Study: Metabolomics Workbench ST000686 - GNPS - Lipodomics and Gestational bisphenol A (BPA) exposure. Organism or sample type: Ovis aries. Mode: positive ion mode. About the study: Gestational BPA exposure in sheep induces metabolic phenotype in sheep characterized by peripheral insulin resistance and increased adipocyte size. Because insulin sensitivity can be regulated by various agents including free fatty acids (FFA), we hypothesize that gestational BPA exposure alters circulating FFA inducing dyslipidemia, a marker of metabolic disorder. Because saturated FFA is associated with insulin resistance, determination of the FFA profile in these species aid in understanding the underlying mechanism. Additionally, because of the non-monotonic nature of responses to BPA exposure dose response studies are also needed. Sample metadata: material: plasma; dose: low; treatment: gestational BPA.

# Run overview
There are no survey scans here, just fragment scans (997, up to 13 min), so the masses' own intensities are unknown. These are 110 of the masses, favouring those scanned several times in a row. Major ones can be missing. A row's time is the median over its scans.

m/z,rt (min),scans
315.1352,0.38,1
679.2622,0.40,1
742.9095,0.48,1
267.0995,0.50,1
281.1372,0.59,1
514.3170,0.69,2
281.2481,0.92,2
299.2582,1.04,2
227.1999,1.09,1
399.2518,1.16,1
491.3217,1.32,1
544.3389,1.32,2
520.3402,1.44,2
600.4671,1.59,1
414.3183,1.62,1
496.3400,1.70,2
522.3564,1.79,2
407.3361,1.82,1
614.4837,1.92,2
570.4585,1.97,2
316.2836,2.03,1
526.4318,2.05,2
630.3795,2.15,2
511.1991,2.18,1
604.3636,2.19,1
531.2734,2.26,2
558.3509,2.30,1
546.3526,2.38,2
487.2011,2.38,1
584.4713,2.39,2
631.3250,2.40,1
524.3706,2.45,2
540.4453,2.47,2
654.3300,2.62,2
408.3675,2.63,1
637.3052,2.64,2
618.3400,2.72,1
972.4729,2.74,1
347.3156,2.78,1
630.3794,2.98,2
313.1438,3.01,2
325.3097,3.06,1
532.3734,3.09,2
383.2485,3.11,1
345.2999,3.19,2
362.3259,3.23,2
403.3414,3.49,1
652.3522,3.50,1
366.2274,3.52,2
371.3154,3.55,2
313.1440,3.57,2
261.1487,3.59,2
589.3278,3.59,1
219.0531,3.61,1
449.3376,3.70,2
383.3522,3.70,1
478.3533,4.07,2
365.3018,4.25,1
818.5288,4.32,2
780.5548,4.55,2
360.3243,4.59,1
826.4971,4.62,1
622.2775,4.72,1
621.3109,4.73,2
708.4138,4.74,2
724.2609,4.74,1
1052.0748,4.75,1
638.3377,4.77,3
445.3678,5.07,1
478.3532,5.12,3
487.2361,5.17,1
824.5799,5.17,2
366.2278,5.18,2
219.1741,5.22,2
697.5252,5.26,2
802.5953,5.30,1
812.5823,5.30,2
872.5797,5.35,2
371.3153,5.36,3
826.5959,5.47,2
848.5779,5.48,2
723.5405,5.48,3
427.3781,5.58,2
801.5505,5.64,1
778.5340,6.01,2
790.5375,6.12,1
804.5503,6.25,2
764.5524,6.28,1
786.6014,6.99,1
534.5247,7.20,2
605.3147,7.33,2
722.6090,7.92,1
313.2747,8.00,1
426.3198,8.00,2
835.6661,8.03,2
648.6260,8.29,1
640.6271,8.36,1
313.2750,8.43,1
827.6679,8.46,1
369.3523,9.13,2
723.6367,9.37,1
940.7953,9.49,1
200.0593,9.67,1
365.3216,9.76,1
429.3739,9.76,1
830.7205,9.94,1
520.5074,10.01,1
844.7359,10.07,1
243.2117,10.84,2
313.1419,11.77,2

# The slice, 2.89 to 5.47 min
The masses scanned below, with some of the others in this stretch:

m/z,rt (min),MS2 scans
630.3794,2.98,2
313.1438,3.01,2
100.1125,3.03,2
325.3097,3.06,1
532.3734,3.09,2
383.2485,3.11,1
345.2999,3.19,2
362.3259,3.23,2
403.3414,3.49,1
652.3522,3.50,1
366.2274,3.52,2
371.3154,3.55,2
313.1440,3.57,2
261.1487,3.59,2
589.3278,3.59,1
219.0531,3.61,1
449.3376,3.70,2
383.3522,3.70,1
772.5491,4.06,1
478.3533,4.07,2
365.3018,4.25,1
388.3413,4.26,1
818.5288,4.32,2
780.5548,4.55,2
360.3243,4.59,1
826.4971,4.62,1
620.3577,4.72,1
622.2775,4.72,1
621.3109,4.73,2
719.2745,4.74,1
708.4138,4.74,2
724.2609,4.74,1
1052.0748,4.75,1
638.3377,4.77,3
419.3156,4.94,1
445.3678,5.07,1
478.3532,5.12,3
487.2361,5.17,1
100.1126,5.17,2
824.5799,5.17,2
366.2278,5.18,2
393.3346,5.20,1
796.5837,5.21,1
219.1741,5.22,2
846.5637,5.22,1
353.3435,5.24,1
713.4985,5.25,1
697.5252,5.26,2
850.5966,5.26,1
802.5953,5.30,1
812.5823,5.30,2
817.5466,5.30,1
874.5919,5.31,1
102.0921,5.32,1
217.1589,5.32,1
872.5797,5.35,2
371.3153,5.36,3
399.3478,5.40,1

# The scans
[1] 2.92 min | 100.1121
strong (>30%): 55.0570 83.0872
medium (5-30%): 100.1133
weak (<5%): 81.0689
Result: Composition C6H14N+; not identified further. Much of the strong signal is not assigned to this ion.

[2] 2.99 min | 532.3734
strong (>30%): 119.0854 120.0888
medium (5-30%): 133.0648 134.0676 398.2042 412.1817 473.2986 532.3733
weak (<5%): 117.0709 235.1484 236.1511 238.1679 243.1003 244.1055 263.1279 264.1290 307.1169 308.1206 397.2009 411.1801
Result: A weak lead: LPC O-18:0, C26H56NO6P, [M+Na]+. This ion alone may not settle the call. (p = 0.54).
Fragment ions:
- 532.3733 precursor
- 473.2986 C23H47NaO6P+ loss of C3H9N
- 308.1206 C10H24NNaO6P+
- 133.0648 C9H9O+
- 119.0854 C9H11+

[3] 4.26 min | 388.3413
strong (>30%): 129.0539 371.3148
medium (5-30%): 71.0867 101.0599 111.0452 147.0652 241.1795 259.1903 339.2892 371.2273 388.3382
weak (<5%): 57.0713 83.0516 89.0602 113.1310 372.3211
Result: Composition C22H46NO4+; not identified further. (p = 1.00). Likely class: Fatty Acyls.
Fragment ions:
- 388.3382 precursor
- 371.3148 C22H43O4+ loss of NH3
- 339.2892 C21H39O3+
- 259.1903 C14H27O4+
- 147.0652 C6H11O4+
- 129.0539 C6H9O3+
- 111.0452 C6H7O2+
- 101.0599 C5H9O2+
- 71.0867 C5H11+

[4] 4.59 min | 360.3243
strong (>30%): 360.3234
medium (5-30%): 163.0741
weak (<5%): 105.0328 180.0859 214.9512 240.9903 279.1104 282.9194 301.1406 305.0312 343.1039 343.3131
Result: Composition C22H43NNaO+; not identified further. This ion alone may not settle the call.

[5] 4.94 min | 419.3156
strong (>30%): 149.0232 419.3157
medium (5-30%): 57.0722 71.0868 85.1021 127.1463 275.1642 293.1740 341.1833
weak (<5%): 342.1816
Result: Ion formula probably C26H43O4+. This ion alone may not settle the call. (p = 0.79).
Fragment ions:
- 419.3157 precursor
- 293.1740 C17H25O4+
- 275.1642 C17H23O3+
- 149.0232 C8H5O3+
- 85.1021 C6H13+
- 71.0868 C5H11+

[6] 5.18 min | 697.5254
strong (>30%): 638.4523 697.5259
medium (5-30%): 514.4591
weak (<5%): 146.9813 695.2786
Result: [M+Na]+ of SM 32:1;O2, C37H75N2O6P. (p = 0.96).
Fragment ions:
- 697.5259 precursor
- 638.4523 C34H66NNaO6P+ loss of C3H9N

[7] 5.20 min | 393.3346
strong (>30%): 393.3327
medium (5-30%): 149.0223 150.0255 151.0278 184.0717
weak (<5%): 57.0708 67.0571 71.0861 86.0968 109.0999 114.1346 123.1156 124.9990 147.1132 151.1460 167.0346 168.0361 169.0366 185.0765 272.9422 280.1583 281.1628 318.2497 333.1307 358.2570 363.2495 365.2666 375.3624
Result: Fragments with one fitting formula: 86.0968 C5H12N+, 71.0861 C5H11+.

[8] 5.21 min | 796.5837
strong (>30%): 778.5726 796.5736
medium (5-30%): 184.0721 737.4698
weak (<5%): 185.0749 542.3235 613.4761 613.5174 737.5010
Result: Ion C45H83NO8P+, likely [M+H]+ of C45H82NO8P; structure open. (p = 0.90).
Fragment ions:
- 778.5726 C45H81NO7P+ loss of H2O
- 613.5174 C40H69O4+
- 613.4761 C32H70O8P+
- 184.0721 C5H15NO4P+

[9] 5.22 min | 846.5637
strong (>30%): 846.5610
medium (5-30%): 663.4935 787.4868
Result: Ion C46H82NNaO9P+, likely [M+Na]+ of C46H82NO9P; structure open. (p = 0.87). Likely class: Glycerophospholipids.
Fragment ions:
- 846.5610 precursor
- 787.4868 C43H73NaO9P+ loss of C3H9N

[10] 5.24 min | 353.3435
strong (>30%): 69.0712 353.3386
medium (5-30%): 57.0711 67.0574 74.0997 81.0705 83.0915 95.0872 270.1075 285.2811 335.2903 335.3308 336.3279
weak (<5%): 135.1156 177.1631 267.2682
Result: Composition C23H45O2+; not identified further. A better scan would help confirm this.

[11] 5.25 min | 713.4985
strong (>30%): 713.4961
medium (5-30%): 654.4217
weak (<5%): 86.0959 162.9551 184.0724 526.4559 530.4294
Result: Elutes with scan 6, and the two masses fit one molecule, C37H75N2O6P, as [M+Na]+ there and [M+K]+ here. From this scan alone: Precursor loses C3H9N to 654.4217. Fragments with one fitting formula: 86.0959 C5H12N+.

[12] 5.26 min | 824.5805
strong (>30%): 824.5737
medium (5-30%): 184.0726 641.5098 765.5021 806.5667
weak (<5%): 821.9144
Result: Comes out with scan 9, and the two masses fit one molecule, C46H82NO9P, as [M+Na]+ there and [M+H]+ here. A weak lead: PC 38:5;O, C46H82NO9P, [M+H]+. (p = 0.59).
Fragment ions:
- 824.5737 precursor
- 806.5667 C46H81NO8P+ loss of H2O
- 765.5021 C43H74O9P+ loss of C3H9N
- 184.0726 C5H15NO4P+

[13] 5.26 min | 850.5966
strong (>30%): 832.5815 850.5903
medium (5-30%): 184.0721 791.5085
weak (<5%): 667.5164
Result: A weak lead: PC 40:6;O, C48H84NO9P, [M+H]+. (p = 0.64).
Fragment ions:
- 850.5903 precursor
- 832.5815 C48H83NO8P+ loss of H2O
- 184.0721 C5H15NO4P+

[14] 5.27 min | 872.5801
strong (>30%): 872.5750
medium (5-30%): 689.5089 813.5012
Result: Probably PC 40:6;O, C48H84NO9P, as [M+Na]+. (p = 0.83).
Fragment ions:
- 872.5750 precursor
- 813.5012 C45H75NaO9P+ loss of C3H9N

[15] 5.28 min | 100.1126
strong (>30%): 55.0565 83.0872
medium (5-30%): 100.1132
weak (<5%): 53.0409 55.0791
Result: Composition C6H14N+; not identified further. Much of the strong signal is not assigned to this ion.

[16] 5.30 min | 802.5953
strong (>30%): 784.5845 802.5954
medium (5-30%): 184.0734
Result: A weak lead: PC 36:2;O, C44H84NO9P, [M+H]+. A better scan would help confirm this. (p = 0.71).
Fragment ions:
- 802.5954 precursor
- 784.5845 C44H83NO8P+ loss of H2O
- 184.0734 C5H15NO4P+

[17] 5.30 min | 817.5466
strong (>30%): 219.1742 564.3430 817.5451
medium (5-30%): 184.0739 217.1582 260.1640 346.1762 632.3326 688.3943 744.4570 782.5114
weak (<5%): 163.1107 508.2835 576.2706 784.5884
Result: Ion C48H73N4O7+, likely [M+NH4]+ of C48H69N3O7; structure open. (p = 0.74). Likely class: Benzene and substituted derivatives.
Possible structures for C48H69N3O7 [M+NH4]+ (probability):
- CC(C)(C)c1cc(Cn2c(=O)n(Cc3cc(C(C)(C)C)c(O)c(C(C)(C)C)c3)c(=O)n(C(O)c3cc(C(C)(C)C)c(O)c(C(C)(C)C)c3)c2=O)cc(C(C)(C)C)c1O (in silico) (0.12)
- CC(C)(C)c1cc(Cn2c(=O)n(Cc3cc(C(C)(C)C)c(O)c(C(C)(C)C)c3)c(=O)n(Cc3cc(C(C)(C)C)c(O)c(C(C)(C)CO)c3)c2=O)cc(C(C)(C)C)c1O (in silico) (0.04)
- none of these (0.84)
Fragment ions:
- 817.5451 precursor
- 782.5114 C48H68N3O6+ loss of H2O + NH3
- 744.4570 C44H62N3O7+ loss of C4H11N
- 688.3943 C40H54N3O7+
- 632.3326 C36H46N3O7+
- 564.3430 C33H46N3O5+
- 346.1762 C18H24N3O4+
- 260.1640 C16H22NO2+
- 219.1742 C15H23O+
- 217.1582 C15H21O+

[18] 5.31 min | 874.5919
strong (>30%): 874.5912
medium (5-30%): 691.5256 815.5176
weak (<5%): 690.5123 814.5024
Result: Ion formula probably C48H86NNaO9P+. A better scan would help confirm this. (p = 0.74).
Fragment ions:
- 874.5912 precursor
- 815.5176 C45H77NaO9P+ loss of C3H9N

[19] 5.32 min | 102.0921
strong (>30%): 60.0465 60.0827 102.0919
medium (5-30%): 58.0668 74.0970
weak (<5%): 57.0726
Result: Ion formula probably C5H12NO+.

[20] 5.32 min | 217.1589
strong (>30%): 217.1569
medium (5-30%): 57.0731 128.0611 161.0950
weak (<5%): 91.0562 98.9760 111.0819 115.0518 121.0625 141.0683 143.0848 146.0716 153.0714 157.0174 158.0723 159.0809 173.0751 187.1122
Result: Ion formula probably C15H21O+. This ion alone may not settle the call. (p = 0.67).
Fragment ions:
- 217.1569 precursor
- 187.1122 C13H15O+ loss of C2H6
- 161.0950 C11H13O+ loss of C4H8
- 159.0809 C11H11O+ loss of C4H10
- 143.0848 C11H11+ loss of C4H10O

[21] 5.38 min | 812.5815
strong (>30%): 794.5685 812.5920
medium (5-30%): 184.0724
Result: Ion C45H83NO9P+, likely [M+H]+ of C45H82NO9P; structure open. (p = 0.87). Likely class: Glycerophospholipids.
Fragment ions:
- 794.5685 C45H81NO8P+ loss of H2O
- 184.0724 C5H15NO4P+

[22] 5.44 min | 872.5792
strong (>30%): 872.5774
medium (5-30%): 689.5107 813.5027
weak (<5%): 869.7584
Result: Probably PC 40:6;O, C48H84NO9P, as [M+Na]+. (p = 0.83).
Fragment ions:
- 872.5774 precursor
- 813.5027 C45H75NaO9P+ loss of C3H9N

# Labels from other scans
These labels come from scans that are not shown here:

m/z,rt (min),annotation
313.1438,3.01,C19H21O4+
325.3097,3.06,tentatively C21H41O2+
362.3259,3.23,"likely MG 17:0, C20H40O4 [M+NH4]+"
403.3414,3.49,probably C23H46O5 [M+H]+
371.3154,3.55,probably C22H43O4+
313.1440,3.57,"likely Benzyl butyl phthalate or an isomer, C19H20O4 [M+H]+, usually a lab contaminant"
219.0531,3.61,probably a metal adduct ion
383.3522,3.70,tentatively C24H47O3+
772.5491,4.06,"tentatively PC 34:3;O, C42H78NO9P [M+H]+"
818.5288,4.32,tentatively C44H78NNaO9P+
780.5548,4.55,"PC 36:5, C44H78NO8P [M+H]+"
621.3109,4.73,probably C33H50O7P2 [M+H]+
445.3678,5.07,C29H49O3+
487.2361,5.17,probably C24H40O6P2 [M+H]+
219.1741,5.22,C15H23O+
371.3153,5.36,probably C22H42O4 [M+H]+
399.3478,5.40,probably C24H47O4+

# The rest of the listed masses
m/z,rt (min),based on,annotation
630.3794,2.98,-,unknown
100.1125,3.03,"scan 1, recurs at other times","probably C6H14N+ (the spectrum may be mixed) (perhaps background, or a peak's tail)"
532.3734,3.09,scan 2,"tentatively LPC O-18:0, C26H56NO6P [M+Na]+"
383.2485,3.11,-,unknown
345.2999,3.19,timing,probably [M+H]+ of the molecule that gives 362.3259 (likely MG 17:0)
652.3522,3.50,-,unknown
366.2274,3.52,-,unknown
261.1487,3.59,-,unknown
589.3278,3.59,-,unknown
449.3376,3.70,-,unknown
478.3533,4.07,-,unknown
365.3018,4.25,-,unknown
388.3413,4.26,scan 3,C22H46NO4+
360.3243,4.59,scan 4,probably C22H43NNaO+
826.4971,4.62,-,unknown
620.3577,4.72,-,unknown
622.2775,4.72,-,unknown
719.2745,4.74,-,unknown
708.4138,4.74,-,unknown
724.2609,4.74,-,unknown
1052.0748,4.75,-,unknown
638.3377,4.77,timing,probably [M+NH4]+ of the molecule that gives 621.3109 (C33H50O7P2)
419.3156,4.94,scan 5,tentatively C26H43O4+
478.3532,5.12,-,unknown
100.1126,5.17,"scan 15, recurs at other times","probably C6H14N+ (the spectrum may be mixed) (perhaps background, or a peak's tail)"
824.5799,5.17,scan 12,"tentatively PC 38:5;O, C46H82NO9P [M+H]+"
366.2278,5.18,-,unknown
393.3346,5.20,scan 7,unknown
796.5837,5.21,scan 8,probably C45H82NO8P [M+H]+
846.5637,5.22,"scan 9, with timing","probably C46H82NO9P [M+Na]+, though it may just be [M+2Na-H]+ of the molecule that gives 802.5953 (tentatively PC 36:2;O)"
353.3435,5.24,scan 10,probably C23H45O2+
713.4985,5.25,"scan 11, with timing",probably [M+K]+ of the molecule that gives 697.5252 (SM 32:1;O2)
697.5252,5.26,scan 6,"SM 32:1;O2, C37H75N2O6P [M+Na]+"
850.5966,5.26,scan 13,"tentatively PC 40:6;O, C48H84NO9P [M+H]+"
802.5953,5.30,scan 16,"tentatively PC 36:2;O, C44H84NO9P [M+H]+"
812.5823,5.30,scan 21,probably C45H82NO9P [M+H]+
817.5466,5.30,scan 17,probably C48H69N3O7 [M+NH4]+
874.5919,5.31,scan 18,tentatively C48H86NNaO9P+
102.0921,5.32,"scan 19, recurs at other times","tentatively C5H12NO+ (perhaps background, or a peak's tail)"
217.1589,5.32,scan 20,tentatively C15H21O+
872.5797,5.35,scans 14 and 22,"likely PC 40:6;O, C48H84NO9P [M+Na]+"

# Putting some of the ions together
- At 3.23 min, 2 masses probably come from one molecule, likely MG 17:0 (C20H40O4): 362.3259 [M+NH4]+ and 345.2999 [M+H]+.
- At 4.73 min, 2 masses probably come from one molecule, C33H50O7P2: 621.3109 [M+H]+ and 638.3377 [M+NH4]+.
- At 5.26 min, 2 masses probably come from one molecule, SM 32:1;O2 (C37H75N2O6P): 697.5252 [M+Na]+ and 713.4985 [M+K]+.